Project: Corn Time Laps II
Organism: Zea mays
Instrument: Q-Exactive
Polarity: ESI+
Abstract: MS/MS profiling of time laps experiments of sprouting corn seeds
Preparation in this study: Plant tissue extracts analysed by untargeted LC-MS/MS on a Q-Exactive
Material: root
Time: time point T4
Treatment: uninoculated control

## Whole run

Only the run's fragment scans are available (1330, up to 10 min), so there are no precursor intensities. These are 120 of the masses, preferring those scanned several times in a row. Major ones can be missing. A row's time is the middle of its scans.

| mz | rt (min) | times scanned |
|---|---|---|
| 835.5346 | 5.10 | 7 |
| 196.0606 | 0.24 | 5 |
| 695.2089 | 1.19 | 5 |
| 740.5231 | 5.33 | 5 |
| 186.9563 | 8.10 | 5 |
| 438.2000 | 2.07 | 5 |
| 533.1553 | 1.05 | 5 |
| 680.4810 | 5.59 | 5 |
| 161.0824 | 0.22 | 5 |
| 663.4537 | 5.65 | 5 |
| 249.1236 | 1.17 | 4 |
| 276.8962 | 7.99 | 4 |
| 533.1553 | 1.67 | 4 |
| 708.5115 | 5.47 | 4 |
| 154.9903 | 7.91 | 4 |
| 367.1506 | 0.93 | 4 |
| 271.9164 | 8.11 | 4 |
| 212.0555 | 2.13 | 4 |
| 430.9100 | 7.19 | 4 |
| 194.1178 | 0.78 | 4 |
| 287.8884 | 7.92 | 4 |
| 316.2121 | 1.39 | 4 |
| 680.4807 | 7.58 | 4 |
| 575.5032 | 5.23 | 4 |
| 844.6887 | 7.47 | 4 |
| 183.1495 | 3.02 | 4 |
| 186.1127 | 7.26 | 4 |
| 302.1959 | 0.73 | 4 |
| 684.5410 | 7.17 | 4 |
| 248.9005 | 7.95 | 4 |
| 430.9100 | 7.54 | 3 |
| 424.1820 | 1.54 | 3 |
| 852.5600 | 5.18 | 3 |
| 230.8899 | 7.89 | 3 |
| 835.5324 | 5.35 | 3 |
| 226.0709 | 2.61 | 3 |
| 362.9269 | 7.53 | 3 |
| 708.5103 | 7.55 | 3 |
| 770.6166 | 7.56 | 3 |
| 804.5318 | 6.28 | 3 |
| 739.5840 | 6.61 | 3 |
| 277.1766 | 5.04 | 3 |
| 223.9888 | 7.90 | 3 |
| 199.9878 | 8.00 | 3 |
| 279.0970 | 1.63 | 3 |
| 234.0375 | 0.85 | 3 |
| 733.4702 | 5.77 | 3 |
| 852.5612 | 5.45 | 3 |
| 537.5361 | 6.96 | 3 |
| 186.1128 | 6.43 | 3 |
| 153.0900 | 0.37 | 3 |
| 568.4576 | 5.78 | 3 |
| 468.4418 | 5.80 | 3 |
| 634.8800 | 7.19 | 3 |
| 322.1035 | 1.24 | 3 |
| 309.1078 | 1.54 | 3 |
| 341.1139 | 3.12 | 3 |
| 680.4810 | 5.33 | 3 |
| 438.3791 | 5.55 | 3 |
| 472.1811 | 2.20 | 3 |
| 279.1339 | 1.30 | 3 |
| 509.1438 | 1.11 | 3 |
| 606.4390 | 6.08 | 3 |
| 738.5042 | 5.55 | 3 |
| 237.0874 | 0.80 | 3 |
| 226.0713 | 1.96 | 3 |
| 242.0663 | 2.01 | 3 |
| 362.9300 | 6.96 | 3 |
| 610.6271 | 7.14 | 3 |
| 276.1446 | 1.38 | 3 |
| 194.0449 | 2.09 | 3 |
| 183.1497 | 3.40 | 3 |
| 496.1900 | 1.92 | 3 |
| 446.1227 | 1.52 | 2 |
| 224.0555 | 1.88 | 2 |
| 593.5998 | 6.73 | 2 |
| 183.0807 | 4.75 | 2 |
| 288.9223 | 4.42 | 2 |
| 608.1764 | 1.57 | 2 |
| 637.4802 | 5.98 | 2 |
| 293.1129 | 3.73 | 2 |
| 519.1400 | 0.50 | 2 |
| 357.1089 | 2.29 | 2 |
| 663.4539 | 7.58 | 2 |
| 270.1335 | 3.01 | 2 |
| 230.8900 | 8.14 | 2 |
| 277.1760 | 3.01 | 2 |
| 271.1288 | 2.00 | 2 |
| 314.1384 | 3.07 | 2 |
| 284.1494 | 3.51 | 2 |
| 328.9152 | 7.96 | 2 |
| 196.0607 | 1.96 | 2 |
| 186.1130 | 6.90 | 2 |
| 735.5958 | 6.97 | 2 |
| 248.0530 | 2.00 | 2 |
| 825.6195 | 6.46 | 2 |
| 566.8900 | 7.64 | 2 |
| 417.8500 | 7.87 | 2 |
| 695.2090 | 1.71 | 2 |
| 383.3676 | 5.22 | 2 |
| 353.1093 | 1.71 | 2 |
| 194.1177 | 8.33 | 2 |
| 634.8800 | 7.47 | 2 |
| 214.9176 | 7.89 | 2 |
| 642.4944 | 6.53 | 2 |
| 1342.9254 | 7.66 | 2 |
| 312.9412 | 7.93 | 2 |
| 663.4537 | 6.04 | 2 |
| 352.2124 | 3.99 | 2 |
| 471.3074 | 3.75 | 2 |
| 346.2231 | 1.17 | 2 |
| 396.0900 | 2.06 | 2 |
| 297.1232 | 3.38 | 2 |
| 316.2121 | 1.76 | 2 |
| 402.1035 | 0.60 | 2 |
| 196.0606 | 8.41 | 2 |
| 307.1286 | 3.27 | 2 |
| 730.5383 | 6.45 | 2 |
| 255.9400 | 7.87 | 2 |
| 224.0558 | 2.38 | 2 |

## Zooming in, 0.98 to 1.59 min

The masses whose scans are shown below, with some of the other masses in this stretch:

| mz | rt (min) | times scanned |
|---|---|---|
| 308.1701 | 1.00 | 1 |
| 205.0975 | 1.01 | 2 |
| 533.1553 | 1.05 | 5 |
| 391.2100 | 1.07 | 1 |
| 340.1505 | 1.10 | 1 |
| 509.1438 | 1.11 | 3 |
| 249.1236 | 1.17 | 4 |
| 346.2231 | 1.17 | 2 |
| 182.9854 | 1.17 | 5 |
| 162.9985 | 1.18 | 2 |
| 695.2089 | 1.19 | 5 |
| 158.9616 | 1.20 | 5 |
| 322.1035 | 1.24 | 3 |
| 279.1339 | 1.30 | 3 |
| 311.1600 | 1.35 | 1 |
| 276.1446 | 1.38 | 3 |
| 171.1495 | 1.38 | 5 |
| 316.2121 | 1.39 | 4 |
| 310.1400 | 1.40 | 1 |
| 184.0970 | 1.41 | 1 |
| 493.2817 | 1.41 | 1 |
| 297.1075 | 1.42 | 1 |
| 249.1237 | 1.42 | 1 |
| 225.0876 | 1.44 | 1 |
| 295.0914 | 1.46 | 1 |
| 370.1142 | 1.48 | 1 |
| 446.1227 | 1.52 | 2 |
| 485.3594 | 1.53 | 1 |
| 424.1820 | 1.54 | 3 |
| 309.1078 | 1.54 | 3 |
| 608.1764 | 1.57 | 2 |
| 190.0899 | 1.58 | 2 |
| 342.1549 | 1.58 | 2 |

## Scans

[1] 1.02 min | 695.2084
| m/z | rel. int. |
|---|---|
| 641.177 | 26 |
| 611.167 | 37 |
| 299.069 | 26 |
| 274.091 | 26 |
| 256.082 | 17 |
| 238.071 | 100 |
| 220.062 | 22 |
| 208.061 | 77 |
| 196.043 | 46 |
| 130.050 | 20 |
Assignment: Neutral losses: 3 H2O to 641.177. Small ions: 130.050 C5H8NO3+.

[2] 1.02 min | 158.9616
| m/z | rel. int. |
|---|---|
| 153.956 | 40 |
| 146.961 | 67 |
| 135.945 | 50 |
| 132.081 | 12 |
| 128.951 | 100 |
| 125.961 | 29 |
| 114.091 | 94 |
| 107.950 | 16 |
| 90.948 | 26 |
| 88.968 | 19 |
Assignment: Reads as salt cluster ion. Estimated probability 0.80.

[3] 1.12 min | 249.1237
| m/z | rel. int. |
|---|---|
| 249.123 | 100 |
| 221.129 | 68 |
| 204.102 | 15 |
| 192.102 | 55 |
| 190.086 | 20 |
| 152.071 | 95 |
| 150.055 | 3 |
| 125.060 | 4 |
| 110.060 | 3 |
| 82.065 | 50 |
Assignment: C13H17N2O3+; most likely C13H16N2O3 as [M+H]+. No structure assigned. Estimated probability 0.76.
Peaks:
82.065 C5H8N+
152.071 C8H10NO2+ (loss of C5H7NO)
190.086 C11H12NO2+ (loss of C2H5NO)
192.102 C11H14NO2+ (loss of C2H3NO)
204.102 C12H14NO2+ (loss of CH3NO)
221.129 C12H17N2O2+ (loss of CO)
249.123 precursor

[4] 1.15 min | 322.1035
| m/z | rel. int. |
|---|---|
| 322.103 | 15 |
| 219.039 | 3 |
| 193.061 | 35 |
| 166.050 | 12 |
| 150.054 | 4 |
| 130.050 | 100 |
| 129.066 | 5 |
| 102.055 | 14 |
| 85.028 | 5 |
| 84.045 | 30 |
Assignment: Composition C14H16N3O6+; not identified further. Estimated probability 1.00. Likely class: Carboxylic acids and derivatives.
Peaks:
84.045 C4H6NO+
85.028 C4H5O2+
102.055 C4H8NO2+
129.066 C5H9N2O2+
130.050 C5H8NO3+
166.050 C8H8NO3+
193.061 C9H9N2O3+
322.103 precursor

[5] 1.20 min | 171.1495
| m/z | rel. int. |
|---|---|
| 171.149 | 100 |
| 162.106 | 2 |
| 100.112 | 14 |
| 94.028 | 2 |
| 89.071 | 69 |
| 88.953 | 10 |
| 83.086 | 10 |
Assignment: C9H19N2O+; most likely C9H18N2O as [M+H]+. No structure assigned. Estimated probability 0.93.
Peaks:
83.086 C6H11+ (loss of C3H8N2O)
89.071 C3H9N2O+ (loss of C6H10)
100.112 C6H14N+ (loss of C3H5NO)
171.149 precursor
Structure candidates for C9H18N2O [M+H]+, most likely first:
2-amino-N-cyclohexylpropanamide, CC(N)C(=O)NC1CCCCC1 (0.04)
2-(methylamino)-N-(1-methylcyclopentyl)acetamide, CNCC(=O)NC1(C)CCCC1 (0.04)
1-Cyclohexyl-3-ethylurea, CCNC(=O)NC1CCCCC1 (0.04)
none of these (0.88)

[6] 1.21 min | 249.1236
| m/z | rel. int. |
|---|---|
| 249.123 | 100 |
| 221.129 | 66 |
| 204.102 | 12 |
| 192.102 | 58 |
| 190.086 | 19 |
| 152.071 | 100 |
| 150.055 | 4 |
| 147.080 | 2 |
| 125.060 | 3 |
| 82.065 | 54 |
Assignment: C13H17N2O3+; most likely C13H16N2O3 as [M+H]+. No structure assigned. Estimated probability 0.76.
Peaks:
82.065 C5H8N+
150.055 C8H8NO2+ (loss of C5H9NO)
152.071 C8H10NO2+ (loss of C5H7NO)
190.086 C11H12NO2+ (loss of C2H5NO)
192.102 C11H14NO2+ (loss of C2H3NO)
204.102 C12H14NO2+ (loss of CH3NO)
221.129 C12H17N2O2+ (loss of CO)
249.123 precursor

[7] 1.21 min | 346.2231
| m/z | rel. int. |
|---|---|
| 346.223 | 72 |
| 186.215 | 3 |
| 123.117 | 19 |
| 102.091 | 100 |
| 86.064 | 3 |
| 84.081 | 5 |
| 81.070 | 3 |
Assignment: C17H32NO6+; most likely C17H31NO6 as [M+H]+. No structure assigned. Estimated probability 0.98.
Peaks:
84.081 C5H10N+
102.091 C5H12NO+
123.117 C9H15+
346.223 precursor
Structure candidates for C17H31NO6 [M+H]+, most likely first:
CC1(C)CC(OC(=O)CCC(=O)OCCO)CC(C)(C)N1CCO (in silico) (0.16)
CC1(C)CC(OCCOC(=O)CCC(=O)O)CC(C)(C)N1CCO (in silico) (0.05)
none of these (0.79)

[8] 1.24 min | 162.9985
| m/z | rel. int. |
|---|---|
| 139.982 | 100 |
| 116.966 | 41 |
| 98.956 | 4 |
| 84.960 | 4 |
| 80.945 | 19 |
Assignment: Reads as inorganic or metal-containing ion. Estimated probability 0.80.

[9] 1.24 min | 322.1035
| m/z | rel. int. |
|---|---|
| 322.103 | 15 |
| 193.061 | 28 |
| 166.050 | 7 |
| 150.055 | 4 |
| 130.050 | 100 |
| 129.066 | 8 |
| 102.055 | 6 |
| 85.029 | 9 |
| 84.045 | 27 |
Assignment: Composition C14H16N3O6+; not identified further. Estimated probability 1.00.
Peaks:
84.045 C4H6NO+
85.029 C4H5O2+
102.055 C4H8NO2+
129.066 C5H9N2O2+
130.050 C5H8NO3+
150.055 C8H8NO2+
166.050 C8H8NO3+
193.061 C9H9N2O3+
322.103 precursor

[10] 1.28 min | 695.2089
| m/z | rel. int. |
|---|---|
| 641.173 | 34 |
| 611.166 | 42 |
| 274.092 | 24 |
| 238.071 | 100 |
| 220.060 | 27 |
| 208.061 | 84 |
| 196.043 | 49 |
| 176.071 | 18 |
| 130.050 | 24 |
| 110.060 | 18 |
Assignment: Small ions: 130.050 C5H8NO3+, 110.060 C6H8NO+. Candidate ion formulas, none certain: C35H39N2O9S2+ 0.15.

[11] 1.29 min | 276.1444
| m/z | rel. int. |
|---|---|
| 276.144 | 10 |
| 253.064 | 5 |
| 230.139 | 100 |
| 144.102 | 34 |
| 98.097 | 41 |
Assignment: C12H22NO6+; most likely C12H21NO6 as [M+H]+. No structure assigned. Estimated probability 0.85. Likely class: Carboxylic acids and derivatives.
Peaks:
98.097 C6H12N+
144.102 C7H14NO2+
230.139 C11H20NO4+ (loss of CH2O2)
276.144 precursor

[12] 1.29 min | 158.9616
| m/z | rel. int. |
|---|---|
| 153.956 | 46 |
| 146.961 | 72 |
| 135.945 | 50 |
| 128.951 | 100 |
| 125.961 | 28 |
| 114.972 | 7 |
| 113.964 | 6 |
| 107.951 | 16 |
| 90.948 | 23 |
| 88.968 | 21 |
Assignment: Reads as salt cluster ion. Estimated probability 0.80.

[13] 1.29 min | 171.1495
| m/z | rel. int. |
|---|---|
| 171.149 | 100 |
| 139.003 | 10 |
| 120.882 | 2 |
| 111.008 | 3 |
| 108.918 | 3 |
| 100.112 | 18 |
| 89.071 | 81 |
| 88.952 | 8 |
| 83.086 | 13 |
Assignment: C9H19N2O+; most likely C9H18N2O as [M+H]+. No structure assigned. Estimated probability 0.92.
Peaks:
83.086 C6H11+ (loss of C3H8N2O)
89.071 C3H9N2O+ (loss of C6H10)
100.112 C6H14N+ (loss of C3H5NO)
171.149 precursor
Structure candidates for C9H18N2O [M+H]+, most likely first:
2-amino-N-cyclohexylpropanamide, CC(N)C(=O)NC1CCCCC1 (0.04)
2-(methylamino)-N-(1-methylcyclopentyl)acetamide, CNCC(=O)NC1(C)CCCC1 (0.04)
1-Cyclohexyl-3-ethylurea, CCNC(=O)NC1CCCCC1 (0.04)
none of these (0.88)

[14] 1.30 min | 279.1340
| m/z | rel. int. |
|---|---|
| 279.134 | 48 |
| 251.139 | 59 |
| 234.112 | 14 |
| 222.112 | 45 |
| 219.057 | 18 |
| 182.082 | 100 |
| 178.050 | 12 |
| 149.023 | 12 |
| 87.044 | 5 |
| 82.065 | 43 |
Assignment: Tentative composition C14H19N2O4+. May be an in-source fragment. Estimated probability 0.78.
Peaks:
82.065 C5H8N+
87.044 C4H7O2+
149.023 C8H5O3+
178.050 C9H8NO3+
182.082 C9H12NO3+ (loss of C5H7NO)
222.112 C12H16NO3+ (loss of C2H3NO)
234.112 C13H16NO3+ (loss of CH3NO)
251.139 C13H19N2O3+ (loss of CO)
279.134 precursor

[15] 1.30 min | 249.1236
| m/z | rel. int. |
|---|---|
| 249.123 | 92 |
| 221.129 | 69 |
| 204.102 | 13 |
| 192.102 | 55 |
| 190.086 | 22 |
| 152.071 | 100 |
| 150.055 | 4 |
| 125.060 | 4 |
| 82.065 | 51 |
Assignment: C13H17N2O3+; most likely C13H16N2O3 as [M+H]+. No structure assigned. Estimated probability 0.76.
Peaks:
82.065 C5H8N+
152.071 C8H10NO2+ (loss of C5H7NO)
190.086 C11H12NO2+ (loss of C2H5NO)
192.102 C11H14NO2+ (loss of C2H3NO)
204.102 C12H14NO2+ (loss of CH3NO)
221.129 C12H17N2O2+ (loss of CO)
249.123 precursor

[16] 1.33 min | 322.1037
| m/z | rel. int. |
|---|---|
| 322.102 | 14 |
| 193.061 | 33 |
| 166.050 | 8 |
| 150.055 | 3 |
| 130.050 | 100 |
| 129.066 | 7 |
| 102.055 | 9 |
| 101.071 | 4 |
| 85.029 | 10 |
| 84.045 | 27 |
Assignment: Composition C14H16N3O6+; not identified further. Estimated probability 1.00. Likely class: Carboxylic acids and derivatives.
Peaks:
84.045 C4H6NO+
85.029 C4H5O2+
102.055 C4H8NO2+
129.066 C5H9N2O2+
130.050 C5H8NO3+
166.050 C8H8NO3+
193.061 C9H9N2O3+
322.102 precursor

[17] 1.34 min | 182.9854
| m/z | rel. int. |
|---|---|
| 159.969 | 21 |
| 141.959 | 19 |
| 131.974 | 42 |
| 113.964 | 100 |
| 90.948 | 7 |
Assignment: Reads as inorganic or metal-containing ion. Estimated probability 0.80.

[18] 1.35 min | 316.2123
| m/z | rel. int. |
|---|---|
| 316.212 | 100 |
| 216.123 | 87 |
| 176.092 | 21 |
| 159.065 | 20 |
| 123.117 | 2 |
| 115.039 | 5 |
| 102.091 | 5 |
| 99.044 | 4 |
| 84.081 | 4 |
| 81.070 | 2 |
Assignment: Tentatively COC(=O)CCC(=O)OCCN1C(C)(C)CC(O)CC1(C)C (C16H29NO5, [M+H]+). Estimated probability 0.66.
Peaks:
84.081 C5H10N+
99.044 C5H7O2+
102.091 C5H12NO+
115.039 C5H7O3+
159.065 C7H11O4+
176.092 C7H14NO4+
216.123 C10H18NO4+
316.212 precursor
Structure candidates for C16H29NO5 [M+H]+, most likely first:
COC(=O)CCC(=O)OCCN1C(C)(C)CC(O)CC1(C)C (0.66)
C=C(CC(=O)OC)OOCCN1C(C)(C)CC(O)CC1(C)C (0.06)
COC(=O)CCC(=O)OCCN1C(C)(C)CCC(O)C1(C)C (0.03)
none of these (0.25)

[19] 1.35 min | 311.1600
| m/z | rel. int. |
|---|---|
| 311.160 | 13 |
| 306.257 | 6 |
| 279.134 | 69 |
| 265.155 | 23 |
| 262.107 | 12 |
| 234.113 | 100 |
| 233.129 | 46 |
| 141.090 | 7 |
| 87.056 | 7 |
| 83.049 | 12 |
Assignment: Tentative composition C15H23N2O5+. Estimated probability 0.74.
Peaks:
83.049 C5H7O+
87.056 C3H7N2O+
233.129 C13H17N2O2+ (loss of C2H6O3)
234.113 C13H16NO3+ (loss of C2H7NO2)
262.107 C14H16NO4+
265.155 C14H21N2O3+ (loss of CH2O2)
279.134 C14H19N2O4+ (loss of CH4O)
311.160 precursor

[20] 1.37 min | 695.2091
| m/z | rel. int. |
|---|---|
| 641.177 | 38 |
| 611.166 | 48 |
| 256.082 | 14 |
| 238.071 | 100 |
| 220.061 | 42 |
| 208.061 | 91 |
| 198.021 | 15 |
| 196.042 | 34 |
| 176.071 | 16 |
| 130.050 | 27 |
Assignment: Neutral losses: 3 H2O to 641.177. Small ions: 130.050 C5H8NO3+.

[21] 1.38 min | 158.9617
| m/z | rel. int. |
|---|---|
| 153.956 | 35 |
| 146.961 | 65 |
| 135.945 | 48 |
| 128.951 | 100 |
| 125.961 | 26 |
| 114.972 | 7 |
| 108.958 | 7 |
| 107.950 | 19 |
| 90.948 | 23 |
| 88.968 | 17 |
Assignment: Reads as salt cluster ion. Estimated probability 0.80.

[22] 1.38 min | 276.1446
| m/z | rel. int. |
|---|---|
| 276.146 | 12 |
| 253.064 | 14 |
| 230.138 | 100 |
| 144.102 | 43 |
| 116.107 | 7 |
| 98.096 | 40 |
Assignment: C12H22NO6+; most likely C12H21NO6 as [M+H]+. No structure assigned. Estimated probability 0.89. Likely class: Carboxylic acids and derivatives.
Peaks:
98.096 C6H12N+
116.107 C6H14NO+
144.102 C7H14NO2+
230.138 C11H20NO4+ (loss of CH2O2)
276.146 precursor

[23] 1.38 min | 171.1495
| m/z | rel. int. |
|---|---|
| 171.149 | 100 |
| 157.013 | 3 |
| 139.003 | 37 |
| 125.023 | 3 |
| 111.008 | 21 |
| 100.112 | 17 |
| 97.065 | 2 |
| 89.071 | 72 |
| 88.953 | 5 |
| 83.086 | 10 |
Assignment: C9H19N2O+; most likely C9H18N2O as [M+H]+. No structure assigned. Estimated probability 0.94.
Peaks:
83.086 C6H11+ (loss of C3H8N2O)
89.071 C3H9N2O+ (loss of C6H10)
100.112 C6H14N+ (loss of C3H5NO)
171.149 precursor
Structure candidates for C9H18N2O [M+H]+, most likely first:
2-amino-N-cyclohexylpropanamide, CC(N)C(=O)NC1CCCCC1 (0.08)
1-Cyclohexyl-3-ethylurea, CCNC(=O)NC1CCCCC1 (0.05)
none of these (0.87)

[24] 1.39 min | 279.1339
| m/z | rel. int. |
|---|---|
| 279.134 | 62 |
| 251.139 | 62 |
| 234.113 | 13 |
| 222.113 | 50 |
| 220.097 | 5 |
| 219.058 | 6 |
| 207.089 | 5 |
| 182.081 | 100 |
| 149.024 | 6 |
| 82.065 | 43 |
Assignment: Tentative composition C14H19N2O4+. May be an in-source fragment. Estimated probability 0.80.
Peaks:
82.065 C5H8N+
149.024 C8H5O3+
182.081 C9H12NO3+ (loss of C5H7NO)
220.097 C12H14NO3+ (loss of C2H5NO)
222.113 C12H16NO3+ (loss of C2H3NO)
234.113 C13H16NO3+ (loss of CH3NO)
251.139 C13H19N2O3+ (loss of CO)
279.134 precursor

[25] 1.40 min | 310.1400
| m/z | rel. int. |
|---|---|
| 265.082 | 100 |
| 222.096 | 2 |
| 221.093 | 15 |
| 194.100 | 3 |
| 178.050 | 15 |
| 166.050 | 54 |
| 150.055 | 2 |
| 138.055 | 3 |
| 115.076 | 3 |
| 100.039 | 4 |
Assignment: Tentative composition C14H20N3O5+. Estimated probability 0.78.
Peaks:
166.050 C8H8NO3+
178.050 C9H8NO3+
221.093 C11H13N2O3+ (loss of C3H7NO2)
265.082 C12H13N2O5+ (loss of C2H7N)

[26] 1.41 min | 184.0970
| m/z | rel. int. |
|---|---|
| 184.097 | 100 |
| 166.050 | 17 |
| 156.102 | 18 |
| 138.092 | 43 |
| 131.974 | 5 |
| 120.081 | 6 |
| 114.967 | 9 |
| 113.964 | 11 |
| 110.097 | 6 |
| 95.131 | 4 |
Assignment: C9H14NO3+; most likely C9H13NO3 as [M+H]+. No structure assigned. Estimated probability 0.83.
Peaks:
110.097 C7H12N+ (loss of C2H2O3)
120.081 C8H10N+ (loss of CH2O2 + H2O)
138.092 C8H12NO+ (loss of CH2O2)
156.102 C8H14NO2+ (loss of CO)
184.097 precursor

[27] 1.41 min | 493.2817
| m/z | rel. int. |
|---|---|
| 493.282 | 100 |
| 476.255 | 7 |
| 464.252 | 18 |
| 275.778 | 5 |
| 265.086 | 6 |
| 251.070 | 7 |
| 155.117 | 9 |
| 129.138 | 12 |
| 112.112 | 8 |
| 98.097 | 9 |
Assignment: Composition C28H37N4O4+; not identified further. Estimated probability 0.98.
Peaks:
98.097 C6H12N+
112.112 C7H14N+
129.138 C7H17N2+
155.117 C8H15N2O+
251.070 C16H11O3+
265.086 C17H13O3+
476.255 C28H34N3O4+ (loss of NH3)
493.282 precursor

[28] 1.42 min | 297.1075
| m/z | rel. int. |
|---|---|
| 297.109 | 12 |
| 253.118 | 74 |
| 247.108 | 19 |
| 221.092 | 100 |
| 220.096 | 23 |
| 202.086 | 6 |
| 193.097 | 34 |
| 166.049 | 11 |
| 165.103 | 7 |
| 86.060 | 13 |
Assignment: Neutral losses: CO2 to 253.118. Small ions: 165.103 C9H13N2O+, 86.060 C4H8NO+. Candidate ion formulas, none certain: C13H17N2O6+ 0.20.

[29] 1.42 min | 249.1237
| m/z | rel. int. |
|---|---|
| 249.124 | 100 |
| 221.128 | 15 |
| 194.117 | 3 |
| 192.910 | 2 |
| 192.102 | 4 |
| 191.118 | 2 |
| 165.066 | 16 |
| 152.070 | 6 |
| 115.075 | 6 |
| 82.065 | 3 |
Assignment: Composition C13H17N2O3+; not identified further. Estimated probability 0.97.
Peaks:
82.065 C5H8N+
115.075 C6H11O2+
152.070 C8H10NO2+ (loss of C5H7NO)
165.066 C8H9N2O2+ (loss of C5H8O)
191.118 C11H15N2O+ (loss of C2H2O2)
192.102 C11H14NO2+ (loss of C2H3NO)
194.117 C11H16NO2+ (loss of C2HNO)
221.128 C12H17N2O2+ (loss of CO)
249.124 precursor

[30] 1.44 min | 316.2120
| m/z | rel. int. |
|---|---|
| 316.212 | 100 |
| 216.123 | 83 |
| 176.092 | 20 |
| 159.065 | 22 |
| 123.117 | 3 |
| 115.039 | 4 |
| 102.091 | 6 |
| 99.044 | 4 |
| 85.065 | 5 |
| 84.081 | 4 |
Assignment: Tentatively COC(=O)CCC(=O)OCCN1C(C)(C)CC(O)CC1(C)C (C16H29NO5, [M+H]+). Estimated probability 0.66.
Peaks:
84.081 C5H10N+
85.065 C5H9O+
99.044 C5H7O2+
102.091 C5H12NO+
115.039 C5H7O3+
159.065 C7H11O4+
176.092 C7H14NO4+
216.123 C10H18NO4+
316.212 precursor
Structure candidates for C16H29NO5 [M+H]+, most likely first:
COC(=O)CCC(=O)OCCN1C(C)(C)CC(O)CC1(C)C (0.66)
C=C(CC(=O)OC)OOCCN1C(C)(C)CC(O)CC1(C)C (0.06)
COC(=O)CCC(=O)OCCN1C(C)(C)CCC(O)C1(C)C (0.03)
none of these (0.25)

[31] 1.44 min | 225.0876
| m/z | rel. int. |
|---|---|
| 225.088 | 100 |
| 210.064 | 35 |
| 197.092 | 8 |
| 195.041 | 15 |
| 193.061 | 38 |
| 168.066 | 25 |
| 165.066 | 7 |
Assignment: Likely calcium adduct ion: CaC4H17N4O4+. Estimated probability 0.51.

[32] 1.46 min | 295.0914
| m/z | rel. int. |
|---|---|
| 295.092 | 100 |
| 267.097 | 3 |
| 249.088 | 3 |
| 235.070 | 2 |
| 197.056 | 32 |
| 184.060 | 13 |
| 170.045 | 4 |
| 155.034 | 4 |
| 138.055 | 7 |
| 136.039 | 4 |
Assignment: Tentative composition C13H15N2O6+. A better scan would help confirm this. Estimated probability 0.83.
Peaks:
136.039 C7H6NO2+
138.055 C7H8NO2+
155.034 C7H7O4+
170.045 C7H8NO4+
184.060 C8H10NO4+
197.056 C8H9N2O4+ (loss of C5H6O2)
249.088 C12H13N2O4+ (loss of CH2O2)
267.097 C12H15N2O5+ (loss of CO)
295.092 precursor

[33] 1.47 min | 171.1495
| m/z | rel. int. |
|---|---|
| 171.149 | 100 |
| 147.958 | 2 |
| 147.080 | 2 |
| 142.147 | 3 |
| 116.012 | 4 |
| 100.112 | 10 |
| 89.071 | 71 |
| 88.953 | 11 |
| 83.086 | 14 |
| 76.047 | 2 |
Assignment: C9H19N2O+; most likely C9H18N2O as [M+H]+. No structure assigned. Estimated probability 0.92.
Peaks:
83.086 C6H11+ (loss of C3H8N2O)
89.071 C3H9N2O+ (loss of C6H10)
100.112 C6H14N+ (loss of C3H5NO)
171.149 precursor
Structure candidates for C9H18N2O [M+H]+, most likely first:
2-amino-N-cyclohexylpropanamide, CC(N)C(=O)NC1CCCCC1 (0.04)
2-(methylamino)-N-(1-methylcyclopentyl)acetamide, CNCC(=O)NC1(C)CCCC1 (0.04)
1-Cyclohexyl-3-ethylurea, CCNC(=O)NC1CCCCC1 (0.04)
none of these (0.88)

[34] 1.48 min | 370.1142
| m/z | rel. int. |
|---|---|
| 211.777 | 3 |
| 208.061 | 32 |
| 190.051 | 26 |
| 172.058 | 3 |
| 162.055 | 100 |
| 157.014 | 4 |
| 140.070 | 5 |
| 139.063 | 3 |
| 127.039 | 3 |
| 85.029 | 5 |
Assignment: C16H20NO9+; most likely C16H19NO9 as [M+H]+. No structure assigned. Estimated probability 0.97.
Peaks:
85.029 C4H5O2+
140.070 C7H10NO2+
157.014 C6H5O5+
162.055 C9H8NO2+
190.051 C10H8NO3+
208.061 C10H10NO4+
Structure candidates for C16H19NO9 [M+H]+, most likely first:
7-hydroxy-2-oxindole-3-acetic acid beta-glucoside, O=C(O)CC1C(=O)Nc2c(OC3OC(CO)C(O)C(O)C3O)cccc21 (0.14)
none of these (0.86)

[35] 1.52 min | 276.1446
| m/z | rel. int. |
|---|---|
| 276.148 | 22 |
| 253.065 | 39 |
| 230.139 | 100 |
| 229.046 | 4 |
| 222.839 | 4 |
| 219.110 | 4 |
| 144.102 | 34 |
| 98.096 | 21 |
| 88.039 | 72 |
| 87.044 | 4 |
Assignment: C12H22NO6+; most likely C12H21NO6 as [M+H]+. No structure assigned. Estimated probability 0.98. Likely class: Carboxylic acids and derivatives.
Peaks:
88.039 C3H6NO2+
98.096 C6H12N+
144.102 C7H14NO2+
230.139 C11H20NO4+ (loss of CH2O2)

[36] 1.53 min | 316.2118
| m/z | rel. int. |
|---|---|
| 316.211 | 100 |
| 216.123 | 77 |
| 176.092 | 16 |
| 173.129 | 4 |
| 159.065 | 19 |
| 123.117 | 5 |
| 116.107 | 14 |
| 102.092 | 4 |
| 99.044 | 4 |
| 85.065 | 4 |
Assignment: Tentatively COC(=O)CCC(=O)OCCN1C(C)(C)CC(O)CC1(C)C (C16H29NO5, [M+H]+). Estimated probability 0.63.
Peaks:
85.065 C5H9O+
99.044 C5H7O2+
102.092 C5H12NO+
116.107 C6H14NO+
123.117 C9H15+
159.065 C7H11O4+
176.092 C7H14NO4+
216.123 C10H18NO4+
316.211 precursor
Structure candidates for C16H29NO5 [M+H]+, most likely first:
COC(=O)CCC(=O)OCCN1C(C)(C)CC(O)CC1(C)C (0.63)
C=C(CC(=O)OC)OOCCN1C(C)(C)CC(O)CC1(C)C (0.06)
COC(=O)CCC(=O)OCCN1C(C)(C)CCC(O)C1(C)C (0.03)
none of these (0.28)

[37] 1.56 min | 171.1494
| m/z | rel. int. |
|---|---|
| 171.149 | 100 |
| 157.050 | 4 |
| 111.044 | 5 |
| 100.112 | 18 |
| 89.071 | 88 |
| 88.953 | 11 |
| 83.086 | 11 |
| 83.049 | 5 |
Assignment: C9H19N2O+; most likely C9H18N2O as [M+H]+. No structure assigned. Estimated probability 0.93.
Peaks:
83.049 C5H7O+ (loss of C4H12N2)
83.086 C6H11+ (loss of C3H8N2O)
89.071 C3H9N2O+ (loss of C6H10)
100.112 C6H14N+ (loss of C3H5NO)
171.149 precursor
Structure candidates for C9H18N2O [M+H]+, most likely first:
2-amino-N-cyclohexylpropanamide, CC(N)C(=O)NC1CCCCC1 (0.04)
2-(methylamino)-N-(1-methylcyclopentyl)acetamide, CNCC(=O)NC1(C)CCCC1 (0.04)
1-Cyclohexyl-3-ethylurea, CCNC(=O)NC1CCCCC1 (0.04)
none of these (0.88)

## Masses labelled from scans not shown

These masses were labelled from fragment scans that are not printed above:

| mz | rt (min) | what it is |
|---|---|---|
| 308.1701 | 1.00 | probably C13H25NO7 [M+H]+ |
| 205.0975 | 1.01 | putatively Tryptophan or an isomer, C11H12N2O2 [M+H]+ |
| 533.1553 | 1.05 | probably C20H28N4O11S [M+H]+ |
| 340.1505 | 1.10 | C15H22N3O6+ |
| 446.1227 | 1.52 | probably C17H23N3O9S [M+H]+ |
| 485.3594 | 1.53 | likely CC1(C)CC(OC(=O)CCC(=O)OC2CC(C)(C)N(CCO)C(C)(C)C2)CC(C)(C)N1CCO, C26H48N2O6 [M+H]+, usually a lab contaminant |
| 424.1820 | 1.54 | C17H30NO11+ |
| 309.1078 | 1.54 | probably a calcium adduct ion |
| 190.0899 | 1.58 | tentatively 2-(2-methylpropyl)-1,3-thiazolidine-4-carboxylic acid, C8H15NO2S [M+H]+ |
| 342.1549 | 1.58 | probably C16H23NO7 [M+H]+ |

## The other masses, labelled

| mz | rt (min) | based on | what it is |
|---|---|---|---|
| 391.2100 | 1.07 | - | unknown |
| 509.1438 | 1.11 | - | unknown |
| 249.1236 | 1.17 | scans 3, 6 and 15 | probably C13H16N2O3 [M+H]+ |
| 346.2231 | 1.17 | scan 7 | probably C17H31NO6 [M+H]+ |
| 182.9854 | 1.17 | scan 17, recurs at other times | probably an inorganic or metal-containing ion (perhaps background, or a peak's tail) |
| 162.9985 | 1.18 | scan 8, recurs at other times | probably an inorganic or metal-containing ion (perhaps background, or a peak's tail) |
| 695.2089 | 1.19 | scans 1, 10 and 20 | unknown |
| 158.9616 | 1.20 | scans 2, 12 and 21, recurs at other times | probably a salt cluster ion (perhaps background, or a peak's tail) |
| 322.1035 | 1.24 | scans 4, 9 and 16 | C14H16N3O6+ |
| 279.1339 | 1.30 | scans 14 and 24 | tentatively C14H19N2O4+ |
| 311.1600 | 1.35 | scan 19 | tentatively C15H23N2O5+ |
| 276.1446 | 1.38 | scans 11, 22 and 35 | probably C12H21NO6 [M+H]+ |
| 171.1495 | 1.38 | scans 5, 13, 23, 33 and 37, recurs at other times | probably C9H18N2O [M+H]+ (perhaps background, or a peak's tail) |
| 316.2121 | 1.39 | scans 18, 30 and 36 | tentatively COC(=O)CCC(=O)OCCN1C(C)(C)CC(O)CC1(C)C, C16H29NO5 [M+H]+, usually a lab contaminant |
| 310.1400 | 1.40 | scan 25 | tentatively C14H20N3O5+ |
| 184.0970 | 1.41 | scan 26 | probably C9H13NO3 [M+H]+ |
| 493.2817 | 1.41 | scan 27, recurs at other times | C28H37N4O4+ (perhaps background, or a peak's tail) |
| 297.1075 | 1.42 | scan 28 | unknown |
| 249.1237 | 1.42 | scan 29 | C13H17N2O3+ |
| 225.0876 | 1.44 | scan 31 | probably a calcium adduct ion |
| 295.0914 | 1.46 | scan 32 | tentatively C13H15N2O6+ |
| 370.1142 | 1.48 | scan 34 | probably C16H19NO9 [M+H]+ |
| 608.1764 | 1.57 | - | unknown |